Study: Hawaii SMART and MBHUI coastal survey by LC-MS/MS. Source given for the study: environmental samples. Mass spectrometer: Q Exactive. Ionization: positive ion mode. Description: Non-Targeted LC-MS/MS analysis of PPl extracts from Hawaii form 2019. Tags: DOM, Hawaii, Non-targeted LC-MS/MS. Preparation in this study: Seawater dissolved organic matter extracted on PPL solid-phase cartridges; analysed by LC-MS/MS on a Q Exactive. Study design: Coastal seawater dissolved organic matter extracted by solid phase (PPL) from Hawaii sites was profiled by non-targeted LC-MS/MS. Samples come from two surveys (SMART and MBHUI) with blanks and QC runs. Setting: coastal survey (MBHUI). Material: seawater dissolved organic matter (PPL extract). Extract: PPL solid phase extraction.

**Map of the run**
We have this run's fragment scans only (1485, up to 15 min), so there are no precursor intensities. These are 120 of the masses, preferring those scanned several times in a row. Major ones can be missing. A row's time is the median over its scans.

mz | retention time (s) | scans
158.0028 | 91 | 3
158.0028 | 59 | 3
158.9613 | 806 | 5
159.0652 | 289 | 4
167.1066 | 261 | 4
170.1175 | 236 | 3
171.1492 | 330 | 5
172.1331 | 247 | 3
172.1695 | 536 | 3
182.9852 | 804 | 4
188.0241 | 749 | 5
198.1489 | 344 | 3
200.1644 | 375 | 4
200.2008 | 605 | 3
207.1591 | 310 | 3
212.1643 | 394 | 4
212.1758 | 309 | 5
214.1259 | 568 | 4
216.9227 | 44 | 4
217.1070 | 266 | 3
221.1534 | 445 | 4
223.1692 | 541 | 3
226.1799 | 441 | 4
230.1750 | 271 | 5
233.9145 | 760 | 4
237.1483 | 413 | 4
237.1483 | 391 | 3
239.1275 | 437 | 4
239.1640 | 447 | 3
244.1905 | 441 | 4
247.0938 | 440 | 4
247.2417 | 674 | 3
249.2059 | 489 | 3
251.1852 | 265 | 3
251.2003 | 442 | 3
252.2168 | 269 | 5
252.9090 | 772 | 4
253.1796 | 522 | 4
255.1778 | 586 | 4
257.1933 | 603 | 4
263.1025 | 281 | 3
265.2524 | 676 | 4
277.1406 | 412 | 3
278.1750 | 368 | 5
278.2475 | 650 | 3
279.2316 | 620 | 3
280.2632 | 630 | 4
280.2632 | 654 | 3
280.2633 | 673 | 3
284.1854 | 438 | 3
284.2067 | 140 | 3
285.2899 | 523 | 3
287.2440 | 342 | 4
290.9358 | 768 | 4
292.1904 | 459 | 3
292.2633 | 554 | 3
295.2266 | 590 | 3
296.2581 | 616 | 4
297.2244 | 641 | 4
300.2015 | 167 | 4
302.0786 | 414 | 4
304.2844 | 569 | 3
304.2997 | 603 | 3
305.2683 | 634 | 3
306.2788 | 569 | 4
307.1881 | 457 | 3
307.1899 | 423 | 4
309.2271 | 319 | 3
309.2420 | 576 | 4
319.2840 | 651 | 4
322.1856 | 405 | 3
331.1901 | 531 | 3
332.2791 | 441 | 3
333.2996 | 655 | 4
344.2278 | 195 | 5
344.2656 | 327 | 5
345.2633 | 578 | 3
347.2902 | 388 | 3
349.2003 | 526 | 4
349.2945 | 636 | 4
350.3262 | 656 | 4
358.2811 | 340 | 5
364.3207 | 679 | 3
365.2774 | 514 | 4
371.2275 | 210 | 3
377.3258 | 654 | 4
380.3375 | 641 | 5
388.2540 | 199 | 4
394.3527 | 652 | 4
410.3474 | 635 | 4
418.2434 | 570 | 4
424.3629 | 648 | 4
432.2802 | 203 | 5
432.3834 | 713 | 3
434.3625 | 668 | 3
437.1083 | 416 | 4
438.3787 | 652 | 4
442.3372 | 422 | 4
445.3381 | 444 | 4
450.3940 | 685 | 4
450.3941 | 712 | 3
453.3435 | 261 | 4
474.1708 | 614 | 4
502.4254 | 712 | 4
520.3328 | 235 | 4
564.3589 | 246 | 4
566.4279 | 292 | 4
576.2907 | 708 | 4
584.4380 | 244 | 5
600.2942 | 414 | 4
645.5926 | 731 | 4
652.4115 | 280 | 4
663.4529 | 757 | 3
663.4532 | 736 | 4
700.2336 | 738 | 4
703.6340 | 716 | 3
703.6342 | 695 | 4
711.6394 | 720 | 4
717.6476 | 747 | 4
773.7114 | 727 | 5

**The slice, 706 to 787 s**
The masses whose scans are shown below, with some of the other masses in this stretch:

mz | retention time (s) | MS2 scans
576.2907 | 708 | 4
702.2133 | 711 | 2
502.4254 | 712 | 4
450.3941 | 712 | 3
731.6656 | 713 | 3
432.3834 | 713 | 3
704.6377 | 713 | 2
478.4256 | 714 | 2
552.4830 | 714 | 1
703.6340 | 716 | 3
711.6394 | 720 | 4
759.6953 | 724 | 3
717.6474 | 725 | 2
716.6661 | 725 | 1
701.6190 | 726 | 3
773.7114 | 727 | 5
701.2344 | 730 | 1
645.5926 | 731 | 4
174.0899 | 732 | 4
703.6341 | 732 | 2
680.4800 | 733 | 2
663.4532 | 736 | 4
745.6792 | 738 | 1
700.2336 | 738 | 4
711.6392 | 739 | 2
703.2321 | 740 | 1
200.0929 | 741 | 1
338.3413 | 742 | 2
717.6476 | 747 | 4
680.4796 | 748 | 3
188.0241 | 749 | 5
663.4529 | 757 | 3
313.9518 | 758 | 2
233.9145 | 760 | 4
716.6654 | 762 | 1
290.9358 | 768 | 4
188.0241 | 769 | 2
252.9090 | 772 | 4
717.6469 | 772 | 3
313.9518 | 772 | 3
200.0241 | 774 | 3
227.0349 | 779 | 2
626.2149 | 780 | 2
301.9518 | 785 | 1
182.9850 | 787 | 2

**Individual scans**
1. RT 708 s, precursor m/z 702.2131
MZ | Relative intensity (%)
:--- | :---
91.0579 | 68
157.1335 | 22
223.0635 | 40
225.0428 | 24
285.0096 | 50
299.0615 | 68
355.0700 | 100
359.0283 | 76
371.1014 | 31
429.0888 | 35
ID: Likely siloxane background ion.

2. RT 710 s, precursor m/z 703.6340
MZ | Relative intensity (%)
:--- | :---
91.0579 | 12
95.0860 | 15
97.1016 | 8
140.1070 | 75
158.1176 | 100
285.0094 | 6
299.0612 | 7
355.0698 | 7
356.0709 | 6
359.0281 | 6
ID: Formula candidates: C44H83N2O4+, score 0.74. If C44H83N2O4+: fragment formulas: 158.1176 C8H16NO2+, 140.1070 C8H14NO+, 97.1016 C7H13+, 95.0860 C7H11+.

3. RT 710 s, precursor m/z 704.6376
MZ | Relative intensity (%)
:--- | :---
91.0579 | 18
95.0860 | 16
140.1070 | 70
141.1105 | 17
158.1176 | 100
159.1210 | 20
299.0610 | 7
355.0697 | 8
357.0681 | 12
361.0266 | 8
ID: Low-mass fragments fit 158.1176 C8H16NO2+, 140.1070 C8H14NO+, 95.0860 C7H11+. Formula candidates: C41H86NO7+, score 0.15.

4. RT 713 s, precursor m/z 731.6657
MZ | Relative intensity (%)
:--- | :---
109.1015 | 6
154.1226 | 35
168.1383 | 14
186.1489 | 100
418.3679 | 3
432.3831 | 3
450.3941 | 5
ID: Formula candidates: C46H87N2O4+, score 0.59. If C46H87N2O4+: assigned product ions: 450.3941 C28H52NO3+, 186.1489 C10H20NO2+, 168.1383 C10H18NO+, 154.1226 C9H16NO+, 109.1015 C8H13+.

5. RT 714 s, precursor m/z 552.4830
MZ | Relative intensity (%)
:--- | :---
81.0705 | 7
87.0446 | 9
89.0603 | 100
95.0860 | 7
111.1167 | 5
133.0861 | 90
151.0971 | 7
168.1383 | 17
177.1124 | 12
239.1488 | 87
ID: Ion formula probably C30H66NO7+.
Structure candidates for C30H62O7 [M+NH4]+, most likely first:
CCCCCCCCCCCCCCCCCCOCCOCCOCCOCCOCCOCCO 25%
CCCCCCCCCCCCCCCCCCC(O)COCCOCCOCCOCCOCCO 16%
something else 59%
Peak assignments:
81.0705 C6H9+
87.0446 C4H7O2+
95.0860 C7H11+
111.1167 C8H15+
151.0971 C6H15O4+
168.1383 C10H18NO+
239.1488 C10H23O6+

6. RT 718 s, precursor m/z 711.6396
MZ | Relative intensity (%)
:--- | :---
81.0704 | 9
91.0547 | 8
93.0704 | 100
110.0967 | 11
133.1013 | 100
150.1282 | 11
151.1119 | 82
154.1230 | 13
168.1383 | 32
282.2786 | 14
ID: Formula candidates: C46H83N2O3+, score 0.79. The first would be C46H82N2O3 as [M+H]+. If C46H83N2O3+: fragments: 168.1383 C10H18NO+, 154.1230 C9H16NO+, 151.1119 C10H15O+, 150.1282 C10H16N+, 133.1013 C10H13+, 110.0967 C7H12N+, 93.0704 C7H9+, 91.0547 C7H7+, 81.0704 C6H9+.

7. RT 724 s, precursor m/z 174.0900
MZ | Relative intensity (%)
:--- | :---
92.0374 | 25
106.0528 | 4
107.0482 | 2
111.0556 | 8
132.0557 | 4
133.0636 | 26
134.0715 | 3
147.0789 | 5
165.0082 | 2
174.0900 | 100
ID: Neutral losses: HCN to 147.0789. Low-mass fragments fit 134.0715 C7H8N3+, 132.0557 C7H6N3+.

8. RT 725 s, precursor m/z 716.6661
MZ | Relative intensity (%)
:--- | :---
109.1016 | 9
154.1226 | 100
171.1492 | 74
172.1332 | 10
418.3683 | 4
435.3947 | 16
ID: Low-mass fragments fit 109.1016 C8H13+. Formula candidates: C45H86N3O3+, score 0.34.

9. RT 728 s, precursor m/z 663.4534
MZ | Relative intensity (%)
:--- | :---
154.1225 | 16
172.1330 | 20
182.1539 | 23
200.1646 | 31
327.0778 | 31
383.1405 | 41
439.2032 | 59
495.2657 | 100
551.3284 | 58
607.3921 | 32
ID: Tentatively Tris(2,4-di-tert-butylphenyl)phosphate, CC(C)(C)c1ccc(OP(=O)(Oc2ccc(C(C)(C)C)cc2C(C)(C)C)Oc2ccc(C(C)(C)C)cc2C(C)(C)C)c(C(C)(C)C)c1 (C42H63O4P, [M+H]+). Class: Organic phosphoric acids and derivatives.
Structure candidates for C42H63O4P [M+H]+, most likely first:
Tris(2,4-di-tert-butylphenyl)phosphate, CC(C)(C)c1ccc(OP(=O)(Oc2ccc(C(C)(C)C)cc2C(C)(C)C)Oc2ccc(C(C)(C)C)cc2C(C)(C)C)c(C(C)(C)C)c1 52%
something else 48%
Peak assignments:
383.1405 C22H24O4P+
439.2032 C26H32O4P+
495.2657 C30H40O4P+
551.3284 C34H48O4P+
607.3921 C38H56O4P+ loss of C4H8

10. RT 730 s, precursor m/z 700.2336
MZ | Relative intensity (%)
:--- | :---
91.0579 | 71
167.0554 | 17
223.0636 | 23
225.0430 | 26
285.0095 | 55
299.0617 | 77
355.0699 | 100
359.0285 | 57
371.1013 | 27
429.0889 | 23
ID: Likely siloxane background ion.

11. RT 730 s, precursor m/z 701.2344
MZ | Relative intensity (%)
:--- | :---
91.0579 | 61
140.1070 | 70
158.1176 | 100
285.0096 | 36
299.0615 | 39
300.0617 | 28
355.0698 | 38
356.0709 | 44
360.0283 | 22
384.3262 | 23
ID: Low-mass fragments fit 140.1070 C8H14NO+.

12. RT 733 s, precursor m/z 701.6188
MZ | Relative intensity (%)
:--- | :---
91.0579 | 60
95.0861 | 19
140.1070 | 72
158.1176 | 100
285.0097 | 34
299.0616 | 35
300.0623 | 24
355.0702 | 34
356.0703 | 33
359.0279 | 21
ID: Ion formula probably C44H81N2O4+.

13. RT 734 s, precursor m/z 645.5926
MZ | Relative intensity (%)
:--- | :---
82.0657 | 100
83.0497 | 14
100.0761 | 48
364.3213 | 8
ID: Ion formula probably C41H77N2O3+.
Structure candidates for C41H76N2O3 [M+H]+, most likely first:
CCCCCCCCC=CCCCCCCCC(=O)NC(CCC(C)=O)NC(=O)CCCCCCCC=CCCCCCCCC (in silico) 14%
something else 86%
Peak assignments:
82.0657 C5H8N+
83.0497 C5H7O+
100.0761 C5H10NO+
364.3213 C23H42NO2+

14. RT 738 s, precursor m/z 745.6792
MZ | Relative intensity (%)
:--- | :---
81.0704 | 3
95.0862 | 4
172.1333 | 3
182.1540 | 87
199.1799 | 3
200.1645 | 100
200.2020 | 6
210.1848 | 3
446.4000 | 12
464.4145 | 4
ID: Formula candidates: C47H89N2O4+, score 0.21.

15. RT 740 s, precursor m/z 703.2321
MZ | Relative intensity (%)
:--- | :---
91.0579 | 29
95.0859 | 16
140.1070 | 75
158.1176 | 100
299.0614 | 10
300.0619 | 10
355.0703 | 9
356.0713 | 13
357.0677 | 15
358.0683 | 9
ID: Low-mass fragments fit 158.1176 C8H16NO2+, 140.1070 C8H14NO+, 95.0859 C7H11+.

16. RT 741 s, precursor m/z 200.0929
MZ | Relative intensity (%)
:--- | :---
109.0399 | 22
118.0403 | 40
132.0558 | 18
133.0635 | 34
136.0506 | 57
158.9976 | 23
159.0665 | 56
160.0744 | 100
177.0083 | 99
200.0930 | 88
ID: The ion is C10H10N5+. This scan alone may not settle the call.
Peak assignments:
118.0403 C6H4N3+ loss of C4H6N2
132.0558 C7H6N3+ loss of C3H4N2
133.0635 C7H7N3+•
159.0665 C8H7N4+ loss of C2H3N
160.0744 C8H8N4+•
200.0930 precursor

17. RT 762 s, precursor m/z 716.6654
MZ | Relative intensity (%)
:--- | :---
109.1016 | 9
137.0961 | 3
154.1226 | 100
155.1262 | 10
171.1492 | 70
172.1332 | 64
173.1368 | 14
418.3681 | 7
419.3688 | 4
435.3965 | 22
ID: Low-mass fragments fit 109.1016 C8H13+. Formula candidates: C45H86N3O3+, score 0.35.

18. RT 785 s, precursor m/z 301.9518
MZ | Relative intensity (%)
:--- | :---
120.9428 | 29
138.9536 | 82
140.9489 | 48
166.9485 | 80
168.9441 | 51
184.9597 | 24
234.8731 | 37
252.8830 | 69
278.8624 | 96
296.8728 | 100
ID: Likely inorganic or metal-containing ion.

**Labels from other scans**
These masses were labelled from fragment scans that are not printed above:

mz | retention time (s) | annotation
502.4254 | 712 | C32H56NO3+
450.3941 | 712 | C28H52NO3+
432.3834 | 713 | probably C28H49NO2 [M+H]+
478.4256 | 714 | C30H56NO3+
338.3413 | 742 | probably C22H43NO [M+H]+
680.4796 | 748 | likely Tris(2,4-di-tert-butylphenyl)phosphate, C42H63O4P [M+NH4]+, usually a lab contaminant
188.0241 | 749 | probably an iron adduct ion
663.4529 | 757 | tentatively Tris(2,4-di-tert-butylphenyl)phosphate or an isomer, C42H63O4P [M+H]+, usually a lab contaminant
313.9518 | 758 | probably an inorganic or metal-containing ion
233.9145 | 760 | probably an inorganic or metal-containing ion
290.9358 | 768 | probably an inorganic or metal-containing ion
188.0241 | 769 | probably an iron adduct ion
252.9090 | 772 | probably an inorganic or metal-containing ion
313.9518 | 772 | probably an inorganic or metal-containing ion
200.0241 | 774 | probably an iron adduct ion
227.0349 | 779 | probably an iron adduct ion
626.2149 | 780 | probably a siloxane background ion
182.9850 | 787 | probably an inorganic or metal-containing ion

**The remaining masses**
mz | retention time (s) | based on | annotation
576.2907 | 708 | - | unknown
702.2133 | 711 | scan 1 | probably a siloxane background ion
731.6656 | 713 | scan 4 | unknown
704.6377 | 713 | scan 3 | unknown
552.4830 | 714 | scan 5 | tentatively C30H66NO7+
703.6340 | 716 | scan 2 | unknown
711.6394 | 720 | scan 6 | unknown
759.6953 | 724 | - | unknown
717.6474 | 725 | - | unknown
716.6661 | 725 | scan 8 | unknown
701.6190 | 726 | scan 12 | tentatively C44H81N2O4+
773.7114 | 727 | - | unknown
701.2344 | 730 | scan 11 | unknown
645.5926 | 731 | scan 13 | tentatively C41H77N2O3+
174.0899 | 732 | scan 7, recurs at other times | unknown (perhaps background, or a peak's tail)
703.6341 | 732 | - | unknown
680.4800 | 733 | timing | probably [M+NH4]+ of the molecule that gives 663.4532 (tentatively Tris(2,4-di-tert-butylphenyl)phosphate), usually a lab contaminant
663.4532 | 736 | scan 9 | tentatively Tris(2,4-di-tert-butylphenyl)phosphate, C42H63O4P [M+H]+, usually a lab contaminant
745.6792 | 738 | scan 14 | unknown
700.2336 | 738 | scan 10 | probably a siloxane background ion
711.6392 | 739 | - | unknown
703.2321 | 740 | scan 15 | unknown
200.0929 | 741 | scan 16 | probably C10H10N5+
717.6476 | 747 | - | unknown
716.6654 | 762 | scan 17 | unknown
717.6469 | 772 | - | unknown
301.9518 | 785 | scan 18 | probably an inorganic or metal-containing ion

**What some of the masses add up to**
- At 736 s, 2 masses probably come from one molecule, tentatively Tris(2,4-di-tert-butylphenyl)phosphate (C42H63O4P), usually a lab contaminant: 663.4532 [M+H]+ and 680.4800 [M+NH4]+.